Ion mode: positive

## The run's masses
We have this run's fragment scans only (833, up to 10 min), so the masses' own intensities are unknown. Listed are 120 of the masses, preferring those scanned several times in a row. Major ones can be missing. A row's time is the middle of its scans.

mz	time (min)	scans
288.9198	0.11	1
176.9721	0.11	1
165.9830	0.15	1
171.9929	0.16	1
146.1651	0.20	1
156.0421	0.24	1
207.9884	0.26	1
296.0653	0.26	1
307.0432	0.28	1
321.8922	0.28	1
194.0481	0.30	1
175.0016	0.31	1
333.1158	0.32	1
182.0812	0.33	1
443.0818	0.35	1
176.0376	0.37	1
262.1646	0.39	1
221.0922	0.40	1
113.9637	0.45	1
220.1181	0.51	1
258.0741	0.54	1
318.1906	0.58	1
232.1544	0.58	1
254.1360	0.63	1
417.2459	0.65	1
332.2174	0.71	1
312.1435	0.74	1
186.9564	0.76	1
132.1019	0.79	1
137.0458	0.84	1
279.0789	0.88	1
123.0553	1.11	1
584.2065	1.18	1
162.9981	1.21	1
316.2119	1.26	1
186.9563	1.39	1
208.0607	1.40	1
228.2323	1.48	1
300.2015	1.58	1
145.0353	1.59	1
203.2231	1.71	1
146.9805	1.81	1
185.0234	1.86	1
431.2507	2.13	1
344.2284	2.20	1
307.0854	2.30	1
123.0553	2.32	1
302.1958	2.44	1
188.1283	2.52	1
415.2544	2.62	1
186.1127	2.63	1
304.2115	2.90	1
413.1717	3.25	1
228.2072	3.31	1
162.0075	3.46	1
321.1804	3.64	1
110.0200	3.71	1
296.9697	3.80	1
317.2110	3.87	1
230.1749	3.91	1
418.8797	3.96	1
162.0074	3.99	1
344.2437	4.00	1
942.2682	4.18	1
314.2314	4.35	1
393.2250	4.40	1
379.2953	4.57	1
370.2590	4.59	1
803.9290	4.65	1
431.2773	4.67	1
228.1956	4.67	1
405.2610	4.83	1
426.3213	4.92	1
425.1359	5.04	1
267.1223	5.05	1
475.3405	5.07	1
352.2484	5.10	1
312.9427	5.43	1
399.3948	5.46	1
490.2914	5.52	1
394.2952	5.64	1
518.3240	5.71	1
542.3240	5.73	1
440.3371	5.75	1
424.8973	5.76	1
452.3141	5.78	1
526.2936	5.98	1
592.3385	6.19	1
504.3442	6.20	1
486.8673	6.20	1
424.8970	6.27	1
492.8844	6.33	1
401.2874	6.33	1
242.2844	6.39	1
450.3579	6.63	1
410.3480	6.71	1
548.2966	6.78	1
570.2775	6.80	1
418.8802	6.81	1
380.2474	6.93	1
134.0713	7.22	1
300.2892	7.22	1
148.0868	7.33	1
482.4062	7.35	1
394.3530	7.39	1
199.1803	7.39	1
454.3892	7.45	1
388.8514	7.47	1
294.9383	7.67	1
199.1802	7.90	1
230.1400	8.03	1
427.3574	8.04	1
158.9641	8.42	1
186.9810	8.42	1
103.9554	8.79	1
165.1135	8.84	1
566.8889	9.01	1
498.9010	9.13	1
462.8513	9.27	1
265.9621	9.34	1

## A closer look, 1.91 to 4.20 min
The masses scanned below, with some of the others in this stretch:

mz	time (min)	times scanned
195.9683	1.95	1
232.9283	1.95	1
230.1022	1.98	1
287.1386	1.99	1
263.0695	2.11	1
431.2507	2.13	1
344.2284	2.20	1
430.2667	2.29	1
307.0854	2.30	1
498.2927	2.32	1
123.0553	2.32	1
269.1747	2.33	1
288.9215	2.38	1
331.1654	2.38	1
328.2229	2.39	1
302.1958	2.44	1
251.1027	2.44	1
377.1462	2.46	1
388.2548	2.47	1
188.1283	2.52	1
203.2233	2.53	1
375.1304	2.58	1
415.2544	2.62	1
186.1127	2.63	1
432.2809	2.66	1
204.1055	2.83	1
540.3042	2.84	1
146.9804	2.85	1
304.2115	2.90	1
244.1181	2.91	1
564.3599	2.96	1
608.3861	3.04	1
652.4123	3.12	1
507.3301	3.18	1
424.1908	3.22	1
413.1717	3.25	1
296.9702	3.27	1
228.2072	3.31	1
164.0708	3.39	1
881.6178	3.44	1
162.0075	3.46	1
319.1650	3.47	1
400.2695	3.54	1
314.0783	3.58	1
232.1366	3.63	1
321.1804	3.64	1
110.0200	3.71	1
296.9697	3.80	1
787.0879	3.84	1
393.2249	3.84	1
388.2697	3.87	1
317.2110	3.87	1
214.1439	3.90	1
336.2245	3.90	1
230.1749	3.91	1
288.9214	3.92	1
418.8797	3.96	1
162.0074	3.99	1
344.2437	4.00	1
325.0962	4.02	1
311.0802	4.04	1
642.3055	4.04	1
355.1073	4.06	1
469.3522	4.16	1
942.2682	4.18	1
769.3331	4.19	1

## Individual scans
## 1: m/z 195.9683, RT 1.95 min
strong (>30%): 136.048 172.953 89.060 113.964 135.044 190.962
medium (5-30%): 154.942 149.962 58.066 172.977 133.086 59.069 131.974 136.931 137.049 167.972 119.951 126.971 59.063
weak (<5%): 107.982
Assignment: Reads as inorganic or metal-containing ion. (p = 0.80)

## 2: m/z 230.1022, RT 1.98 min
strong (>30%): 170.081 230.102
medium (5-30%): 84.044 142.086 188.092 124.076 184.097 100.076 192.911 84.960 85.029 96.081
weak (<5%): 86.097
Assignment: Best ion formula, uncertain: C10H16NO5+. (p = 0.57).
Assigned peaks: 84.044: C4H6NO+; 85.029: C4H5O2+; 86.097: C5H12N+; 96.081: C6H10N+; 100.076: C5H10NO+; 124.076: C7H10NO+; 142.086: C7H12NO2+; 170.081: C8H12NO3+; 184.097: C9H14NO3+; 188.092: C8H14NO4+; 230.102: C10H16NO5+ precursor

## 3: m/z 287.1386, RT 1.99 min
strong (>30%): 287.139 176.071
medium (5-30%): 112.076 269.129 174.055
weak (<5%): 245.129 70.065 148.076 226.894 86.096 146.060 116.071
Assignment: Composition C16H19N2O3+; not identified further. (p = 0.94).
Assigned peaks: 70.065: C4H8N+; 86.096: C5H12N+; 112.076: C6H10NO+; 116.071: C5H10NO2+; 146.060: C9H8NO+; 148.076: C9H10NO+; 174.055: C10H8NO2+; 176.071: C10H10NO2+; 245.129: C14H17N2O2+; 269.129: C16H17N2O2+; 287.139: C16H19N2O3+ precursor

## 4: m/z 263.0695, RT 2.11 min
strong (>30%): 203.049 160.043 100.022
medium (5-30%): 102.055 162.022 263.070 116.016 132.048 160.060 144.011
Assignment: Likely formula C9H14N2O5S ([M+H]+, ion C9H15N2O5S+). (p = 0.95). Likely class: Carboxylic acids and derivatives.
Assigned peaks: 100.022: C4H6NS+; 102.055: C4H8NO2+; 116.016: C4H6NOS+; 132.048: C5H10NOS+; 144.011: C5H6NO2S+; 160.043: C6H10NO2S+; 160.060: C6H10NO4+; 162.022: C5H8NO3S+; 203.049: C7H11N2O3S+; 263.070: C9H15N2O5S+ precursor

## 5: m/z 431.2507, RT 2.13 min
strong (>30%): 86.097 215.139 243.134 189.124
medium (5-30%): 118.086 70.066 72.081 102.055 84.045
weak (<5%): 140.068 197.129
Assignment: Likely formula C19H34N4O7 ([M+H]+, ion C19H35N4O7+). (p = 0.99).
Assigned peaks: 70.066: C4H8N+; 72.081: C4H10N+; 84.045: C4H6NO+; 86.097: C5H12N+; 102.055: C4H8NO2+; 118.086: C5H12NO2+; 189.124: C8H17N2O3+; 197.129: C10H17N2O2+; 215.139: C10H19N2O3+; 243.134: C11H19N2O4+

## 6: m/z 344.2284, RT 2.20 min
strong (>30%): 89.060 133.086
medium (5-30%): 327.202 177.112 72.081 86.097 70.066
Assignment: C14H30O8, seen as [M+NH4]+; assigned to heptaethylene glycol, OCCOCCOCCOCCOCCOCCOCCO. (p = 0.95). Likely class: Organooxygen compounds.
Possible structures for C14H30O8 [M+NH4]+ (probability): heptaethylene glycol, OCCOCCOCCOCCOCCOCCOCCO 0.95; not listed 0.05
Assigned peaks: 89.060: C4H9O2+; 133.086: C6H13O3+; 177.112: C8H17O4+; 327.202: C14H31O8+

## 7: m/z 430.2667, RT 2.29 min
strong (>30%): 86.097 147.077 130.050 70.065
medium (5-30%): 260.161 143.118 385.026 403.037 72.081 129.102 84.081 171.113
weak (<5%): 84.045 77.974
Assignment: Likely formula C19H35N5O6 ([M+H]+, ion C19H36N5O6+). (p = 0.97).
Assigned peaks: 70.065: C4H8N+; 72.081: C4H10N+; 84.045: C4H6NO+; 84.081: C5H10N+; 86.097: C5H12N+; 129.102: C6H13N2O+; 130.050: C5H8NO3+; 143.118: C7H15N2O+; 147.077: C5H11N2O3+; 171.113: C8H15N2O2+; 260.161: C11H22N3O4+

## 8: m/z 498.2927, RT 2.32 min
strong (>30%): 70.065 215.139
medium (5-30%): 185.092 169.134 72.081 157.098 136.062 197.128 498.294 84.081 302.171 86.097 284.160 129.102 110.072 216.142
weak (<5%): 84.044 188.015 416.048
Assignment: Likely formula C23H39N5O7 ([M+H]+, ion C23H40N5O7+). (p = 0.99). Likely class: Polypeptides.
Possible structures for C23H39N5O7 [M+H]+ (probability): CC(C)C(N)C(=O)N1CCCC1C(=O)NC(CO)C(=O)N1CCCC1C(=O)NC(C(=O)O)C(C)C (in silico) 0.13; not listed 0.87
Assigned peaks: 70.065: C4H8N+; 72.081: C4H10N+; 84.044: C4H6NO+; 84.081: C5H10N+; 86.097: C5H12N+; 110.072: C5H8N3+; 129.102: C6H13N2O+; 136.062: C5H6N5+; 157.098: C7H13N2O2+; 169.134: C9H17N2O+; 185.092: C8H13N2O3+; 197.128: C10H17N2O2+; 215.139: C10H19N2O3+; 284.160: C13H22N3O4+; 302.171: C13H24N3O5+; 498.294: C23H40N5O7+ precursor

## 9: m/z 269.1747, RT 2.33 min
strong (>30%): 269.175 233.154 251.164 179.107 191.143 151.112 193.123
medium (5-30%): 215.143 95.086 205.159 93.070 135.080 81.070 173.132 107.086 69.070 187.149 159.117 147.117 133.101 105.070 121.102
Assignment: Likely formula C15H24O4 ([M+H]+, ion C15H25O4+). (p = 0.86).
Possible structures for C15H24O4 [M+H]+ (probability): Deoxydihydro-artemisinin, CC1CCC2C(C)C(O)OC3OC4(C)CCC1C32O4 0.10; CC1CCC2C(C)COC3OC4(C)CCC1C32OO4 0.03; not listed 0.87
Assigned peaks: 69.070: C5H9+; 81.070: C6H9+; 93.070: C7H9+; 95.086: C7H11+; 105.070: C8H9+; 107.086: C8H11+; 121.102: C9H13+; 133.101: C10H13+; 135.080: C9H11O+; 147.117: C11H15+; 151.112: C10H15O+; 159.117: C12H15+; 179.107: C11H15O2+; 187.149: C14H19+; 191.143: C13H19O+; 193.123: C12H17O2+; 205.159: C14H21O+; 215.143: C15H19O+; 233.154: C15H21O2+; 251.164: C15H23O3+; 269.175: C15H25O4+ precursor

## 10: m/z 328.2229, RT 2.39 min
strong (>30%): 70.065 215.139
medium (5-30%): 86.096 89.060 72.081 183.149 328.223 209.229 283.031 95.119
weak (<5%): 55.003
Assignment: Likely formula C16H29N3O4 ([M+H]+, ion C16H30N3O4+). (p = 0.99).
Possible structures for C16H29N3O4 [M+H]+ (probability): Ile-Pro-Val, CCC(C)C(N)C(=O)N1CCCC1C(=O)NC(C(=O)O)C(C)C 0.13; not listed 0.87
Assigned peaks: 70.065: C4H8N+; 72.081: C4H10N+; 86.096: C5H12N+; 183.149: C10H19N2O+; 215.139: C10H19N2O3+; 328.223: C16H30N3O4+ precursor

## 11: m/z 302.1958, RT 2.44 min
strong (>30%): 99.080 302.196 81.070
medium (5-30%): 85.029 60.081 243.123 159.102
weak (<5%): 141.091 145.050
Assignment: Likely formula C15H27NO5 ([M+H]+, ion C15H28NO5+). (p = 0.94).
Possible structures for C15H27NO5 [M+H]+ (probability): CC1CCCC(CC(=O)OC(CC(=O)[O-])C[N+](C)(C)C)O1 (in silico) 0.12; CCC1CCC(CC(=O)OC(CC(=O)[O-])C[N+](C)(C)C)O1 (in silico) 0.03; not listed 0.85
Assigned peaks: 60.081: C3H10N+; 81.070: C6H9+; 85.029: C4H5O2+; 99.080: C6H11O+; 141.091: C8H13O2+; 145.050: C6H9O4+; 159.102: C8H15O3+; 243.123: C12H19O5+; 302.196: C15H28NO5+ precursor

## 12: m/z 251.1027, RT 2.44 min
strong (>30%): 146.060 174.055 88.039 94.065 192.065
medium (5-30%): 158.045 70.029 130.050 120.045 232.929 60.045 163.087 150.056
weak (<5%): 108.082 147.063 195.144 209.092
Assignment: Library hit: CC(=O)NC(CC(=O)c1ccccc1N)C(=O)O; C12H14N2O4; [M+H]+.
Assigned peaks: 60.045: C2H6NO+; 70.029: C3H4NO+; 88.039: C3H6NO2+; 94.065: C6H8N+; 120.045: C7H6NO+; 130.050: C5H8NO3+; 146.060: C9H8NO+; 150.056: C8H8NO2+; 158.045: C6H8NO4+; 163.087: C9H11N2O+; 174.055: C10H8NO2+; 192.065: C10H10NO3+; 209.092: C10H13N2O3+

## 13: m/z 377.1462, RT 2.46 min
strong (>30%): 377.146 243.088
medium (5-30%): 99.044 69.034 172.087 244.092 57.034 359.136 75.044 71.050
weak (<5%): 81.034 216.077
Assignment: Level 2: Riboflavin | C17H20N4O6 | [M+H]+ | Cc1cc2nc3c(O)nc(=O)nc-3n(CC(O)C(O)C(O)CO)c2cc1C.
Assigned peaks: 57.034: C3H5O+; 69.034: C4H5O+; 71.050: C4H7O+; 75.044: C3H7O2+; 81.034: C5H5O+; 99.044: C5H7O2+; 172.087: C10H10N3+; 216.077: C11H10N3O2+; 243.088: C12H11N4O2+; 359.136: C17H19N4O5+; 377.146: C17H21N4O6+ precursor

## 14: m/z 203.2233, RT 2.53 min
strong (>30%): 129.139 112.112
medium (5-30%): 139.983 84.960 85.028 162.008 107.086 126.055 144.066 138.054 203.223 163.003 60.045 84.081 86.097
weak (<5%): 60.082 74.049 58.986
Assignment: Tentatively Spermine, NCCCNCCCCNCCCN (C10H26N4, [M+H]+). Some main peaks are unassigned, so the spectrum may be mixed.

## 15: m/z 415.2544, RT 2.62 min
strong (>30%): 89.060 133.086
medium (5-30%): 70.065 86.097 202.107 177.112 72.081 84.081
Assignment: Low-mass fragments fit 133.086 C6H13O3+, 89.060 C4H9O2+, 86.097 C5H12N+, 84.081 C5H10N+, 72.081 C4H10N+, 70.065 C4H8N+. Possible markers: 133.086 (polyethylene glycol unit), 89.060 (polyethylene glycol unit), 86.097 (leucine or isoleucine immonium). Ranked ion formulas (unconfirmed): C19H35N4O6+, score 0.08.

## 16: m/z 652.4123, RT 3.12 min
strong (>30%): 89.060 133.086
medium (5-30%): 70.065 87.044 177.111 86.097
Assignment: Likely HO-PEG14-OH, OCCOCCOCCOCCOCCOCCOCCOCCOCCOCCOCCOCCOCCOCCO (C28H58O15, [M+NH4]+). (p = 0.83). Likely class: Organooxygen compounds.
Possible structures for C28H58O15 [M+NH4]+ (probability): HO-PEG14-OH, OCCOCCOCCOCCOCCOCCOCCOCCOCCOCCOCCOCCOCCOCCO 0.83; not listed 0.17
Assigned peaks: 87.044: C4H7O2+; 89.060: C4H9O2+; 133.086: C6H13O3+; 177.111: C8H17O4+

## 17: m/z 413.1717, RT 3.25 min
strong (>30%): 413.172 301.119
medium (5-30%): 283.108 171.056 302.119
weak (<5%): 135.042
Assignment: Best ion formula, uncertain: C17H30N2NaO6S+. (p = 0.50).
Possible structures for C17H30N2O6S [M+Na]+ (probability): CCC(=O)C(C)C(=O)SCCNC(=O)CCNC(=O)C(O)C(C)(C)CO 0.22; not listed 0.78
Assigned peaks: 135.042: C6H8NaO2+; 171.056: C5H12N2NaOS+; 283.108: C11H20N2NaO3S+; 301.119: C11H22N2NaO4S+; 413.172: C17H30N2NaO6S+ precursor

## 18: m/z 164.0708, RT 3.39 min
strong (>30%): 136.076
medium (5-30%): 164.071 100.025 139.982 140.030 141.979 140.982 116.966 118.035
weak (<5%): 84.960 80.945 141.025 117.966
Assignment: Composition C9H10NO2+; not identified further. This ion alone may not settle the call.

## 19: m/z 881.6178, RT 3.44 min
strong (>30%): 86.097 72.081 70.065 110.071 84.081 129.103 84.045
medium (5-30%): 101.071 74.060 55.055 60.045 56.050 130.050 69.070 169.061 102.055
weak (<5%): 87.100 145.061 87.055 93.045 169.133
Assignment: Low-mass fragments fit 169.061 C7H9N2O3+, 130.050 C5H8NO3+, 129.103 C6H13N2O+, 110.071 C5H8N3+, 102.055 C4H8NO2+, 101.071 C4H9N2O+, 86.097 C5H12N+, 84.081 C5H10N+, 84.045 C4H6NO+, 74.060 C3H8NO+, 72.081 C4H10N+, 70.065 C4H8N+, 69.070 C5H9+, 60.045 C2H6NO+, 56.050 C3H6N+, 55.055 C4H7+. Possible markers: 110.071 (histidine immonium), 86.097 (leucine or isoleucine immonium), 84.081 (lysine or pipecolate immonium).

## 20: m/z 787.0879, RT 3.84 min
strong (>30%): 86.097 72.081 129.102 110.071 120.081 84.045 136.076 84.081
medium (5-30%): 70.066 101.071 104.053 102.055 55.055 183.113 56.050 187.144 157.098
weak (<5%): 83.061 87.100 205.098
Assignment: Low-mass fragments fit 157.098 C7H13N2O2+, 136.076 C8H10NO+, 129.102 C6H13N2O+, 120.081 C8H10N+, 110.071 C5H8N3+, 102.055 C4H8NO2+, 101.071 C4H9N2O+, 86.097 C5H12N+, 84.081 C5H10N+, 84.045 C4H6NO+, 72.081 C4H10N+, 70.066 C4H8N+. Possible markers: 136.076 (tyrosine immonium), 120.081 (phenylalanine immonium), 110.071 (histidine immonium).

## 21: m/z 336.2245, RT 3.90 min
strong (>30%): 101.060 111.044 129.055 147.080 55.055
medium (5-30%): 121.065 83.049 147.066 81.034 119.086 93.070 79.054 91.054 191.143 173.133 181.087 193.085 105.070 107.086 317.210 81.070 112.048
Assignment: Best ion formula, uncertain: C20H31O4+. What was isolated is the M+1 isotope of that ion. (p = 0.52)

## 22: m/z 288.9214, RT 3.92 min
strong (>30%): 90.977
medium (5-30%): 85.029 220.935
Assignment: Reads as inorganic or metal-containing ion. (p = 0.80)

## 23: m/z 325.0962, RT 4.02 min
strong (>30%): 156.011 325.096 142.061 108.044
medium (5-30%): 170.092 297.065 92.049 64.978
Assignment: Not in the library, but it fragments like sulfacytine (CCn1ccc(NS(=O)(=O)c2ccc(N)cc2)nc1=O) offset by +30.0106 = +CH2O. 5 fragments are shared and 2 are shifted. Likely C13H16N4O4S, observed as [M+H]+. The link is tentative.
Assigned peaks: 92.049: C6H6N+; 108.044: C6H6NO+; 142.061: C5H8N3O2+; 156.011: C6H6NO2S+; 170.092: C7H12N3O2+; 325.096: C13H17N4O4S+ precursor

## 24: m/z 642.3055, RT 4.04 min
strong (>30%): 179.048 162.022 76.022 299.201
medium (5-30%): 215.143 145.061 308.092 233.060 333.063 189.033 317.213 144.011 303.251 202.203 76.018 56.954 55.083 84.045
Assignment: Likely formula C30H47N3O10S ([M+H]+, ion C30H48N3O10S+). (p = 0.93). Likely class: Carboxylic acids and derivatives.
Possible structures for C30H47N3O10S [M+H]+ (probability): prostaglandin J2-S-(S)-glutathione, CCCCCC(O)C=CC1C(=O)CC(SCC(NC(=O)CCC(N)C(=O)O)C(=O)NCC(=O)O)C1CC=CCCCC(=O)O 0.28; prostaglandin A2-S-(R)-glutathione, CCCCCC(O)C=CC1C(SCC(NC(=O)CCC(N)C(=O)O)C(=O)NCC(=O)O)CC(=O)C1CC=CCCCC(=O)O 0.20; not listed 0.52
Assigned peaks: 76.022: C2H6NS+; 84.045: C4H6NO+; 144.011: C5H6NO2S+; 145.061: C5H9N2O3+; 162.022: C5H8NO3S+; 215.143: C15H19O+; 299.201: C20H27O2+

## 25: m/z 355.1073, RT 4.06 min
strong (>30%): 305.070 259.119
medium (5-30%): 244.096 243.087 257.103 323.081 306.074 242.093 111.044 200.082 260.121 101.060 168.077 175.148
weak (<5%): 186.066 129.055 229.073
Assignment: Likely formula C14H18N4O5S ([M+H]+, ion C14H19N4O5S+). (p = 0.96).
Assigned peaks: 101.060: C5H9O2+; 111.044: C6H7O2+; 129.055: C6H9O3+; 168.077: C7H10N3O2+; 186.066: C10H8N3O+; 200.082: C11H10N3O+; 242.093: C13H12N3O2+; 243.087: C12H11N4O2+; 244.096: C12H12N4O2+•; 257.103: C13H13N4O2+; 259.119: C13H15N4O2+; 305.070: C13H13N4O3S+; 323.081: C13H15N4O4S+

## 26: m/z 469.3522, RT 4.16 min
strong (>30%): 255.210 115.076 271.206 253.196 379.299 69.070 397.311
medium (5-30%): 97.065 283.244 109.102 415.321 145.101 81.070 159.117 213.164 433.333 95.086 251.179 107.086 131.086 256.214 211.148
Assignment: Likely formula C27H48O6 ([M+H]+, ion C27H49O6+). (p = 0.96). Likely class: Steroids and steroid derivatives.
Assigned peaks: 69.070: C5H9+; 81.070: C6H9+; 95.086: C7H11+; 97.065: C6H9O+; 107.086: C8H11+; 109.102: C8H13+; 115.076: C6H11O2+; 131.086: C10H11+; 145.101: C11H13+; 159.117: C12H15+; 211.148: C16H19+; 213.164: C16H21+; 251.179: C19H23+; 253.196: C19H25+; 255.210: C19H27+; 379.299: C27H39O+; 397.311: C27H41O2+; 415.321: C27H43O3+; 433.333: C27H45O4+

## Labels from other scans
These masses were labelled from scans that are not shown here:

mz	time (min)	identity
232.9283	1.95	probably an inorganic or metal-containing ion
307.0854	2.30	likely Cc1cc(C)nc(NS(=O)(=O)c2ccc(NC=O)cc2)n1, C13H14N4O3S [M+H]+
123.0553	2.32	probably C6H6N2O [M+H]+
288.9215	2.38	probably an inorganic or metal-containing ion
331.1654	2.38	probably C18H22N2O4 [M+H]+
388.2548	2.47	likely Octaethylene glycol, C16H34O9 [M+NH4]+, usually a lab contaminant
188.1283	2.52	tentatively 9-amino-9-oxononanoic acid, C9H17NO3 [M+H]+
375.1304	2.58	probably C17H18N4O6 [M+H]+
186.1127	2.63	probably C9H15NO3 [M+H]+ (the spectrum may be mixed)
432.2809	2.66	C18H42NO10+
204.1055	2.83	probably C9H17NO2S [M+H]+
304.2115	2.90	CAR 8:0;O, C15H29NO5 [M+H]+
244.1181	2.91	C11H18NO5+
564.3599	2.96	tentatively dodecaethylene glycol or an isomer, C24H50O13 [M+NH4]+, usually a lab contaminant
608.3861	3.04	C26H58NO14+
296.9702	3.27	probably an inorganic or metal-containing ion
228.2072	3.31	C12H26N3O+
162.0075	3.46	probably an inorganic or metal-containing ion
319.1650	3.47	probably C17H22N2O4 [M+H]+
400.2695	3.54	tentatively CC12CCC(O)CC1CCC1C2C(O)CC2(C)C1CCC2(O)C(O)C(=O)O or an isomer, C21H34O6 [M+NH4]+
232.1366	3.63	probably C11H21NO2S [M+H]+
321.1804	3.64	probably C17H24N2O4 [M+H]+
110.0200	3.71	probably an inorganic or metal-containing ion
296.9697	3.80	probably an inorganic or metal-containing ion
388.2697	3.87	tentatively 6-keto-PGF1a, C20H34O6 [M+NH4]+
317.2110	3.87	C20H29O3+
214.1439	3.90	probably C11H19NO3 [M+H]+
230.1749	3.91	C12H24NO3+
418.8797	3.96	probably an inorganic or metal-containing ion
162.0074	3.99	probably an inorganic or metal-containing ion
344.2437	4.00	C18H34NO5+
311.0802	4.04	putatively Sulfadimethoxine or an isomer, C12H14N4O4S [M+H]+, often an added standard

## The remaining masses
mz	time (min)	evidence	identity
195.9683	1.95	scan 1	probably an inorganic or metal-containing ion
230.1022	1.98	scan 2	tentatively C10H16NO5+
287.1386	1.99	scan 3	C16H19N2O3+
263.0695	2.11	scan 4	probably C9H14N2O5S [M+H]+
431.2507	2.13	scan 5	probably C19H34N4O7 [M+H]+
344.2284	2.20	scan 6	heptaethylene glycol, C14H30O8 [M+NH4]+, usually a lab contaminant
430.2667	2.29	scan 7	probably C19H35N5O6 [M+H]+
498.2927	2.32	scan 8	probably C23H39N5O7 [M+H]+
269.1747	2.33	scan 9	probably C15H24O4 [M+H]+
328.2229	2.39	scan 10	probably C16H29N3O4 [M+H]+
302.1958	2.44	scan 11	probably C15H27NO5 [M+H]+
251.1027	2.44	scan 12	putatively CC(=O)NC(CC(=O)c1ccccc1N)C(=O)O, C12H14N2O4 [M+H]+
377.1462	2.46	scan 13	putatively Riboflavin, C17H20N4O6 [M+H]+
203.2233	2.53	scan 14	tentatively Spermine, C10H26N4 [M+H]+ (the spectrum may be mixed)
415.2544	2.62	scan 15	not assigned
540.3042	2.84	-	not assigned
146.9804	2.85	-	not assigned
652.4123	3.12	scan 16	likely HO-PEG14-OH, C28H58O15 [M+NH4]+, usually a lab contaminant
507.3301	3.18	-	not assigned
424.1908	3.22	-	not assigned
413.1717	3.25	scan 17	tentatively C17H30N2NaO6S+
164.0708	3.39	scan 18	probably C9H10NO2+
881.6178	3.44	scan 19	not assigned
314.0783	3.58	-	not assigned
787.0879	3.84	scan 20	not assigned
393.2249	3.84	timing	probably [M+Na]+ of the molecule that gives 388.2697 (tentatively 6-keto-PGF1a)
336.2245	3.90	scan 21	perhaps an isotope peak of C20H31O4+
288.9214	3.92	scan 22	probably an inorganic or metal-containing ion
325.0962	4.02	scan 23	probably C13H16N4O4S [M+H]+
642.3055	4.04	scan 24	probably C30H47N3O10S [M+H]+
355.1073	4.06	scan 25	probably C14H18N4O5S [M+H]+
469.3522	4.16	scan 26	probably C27H48O6 [M+H]+
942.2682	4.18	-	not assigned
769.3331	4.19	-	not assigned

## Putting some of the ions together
- At 3.87 min, 2 masses probably come from one molecule, tentatively 6-keto-PGF1a (C20H34O6): 388.2697 [M+NH4]+ and 393.2249 [M+Na]+.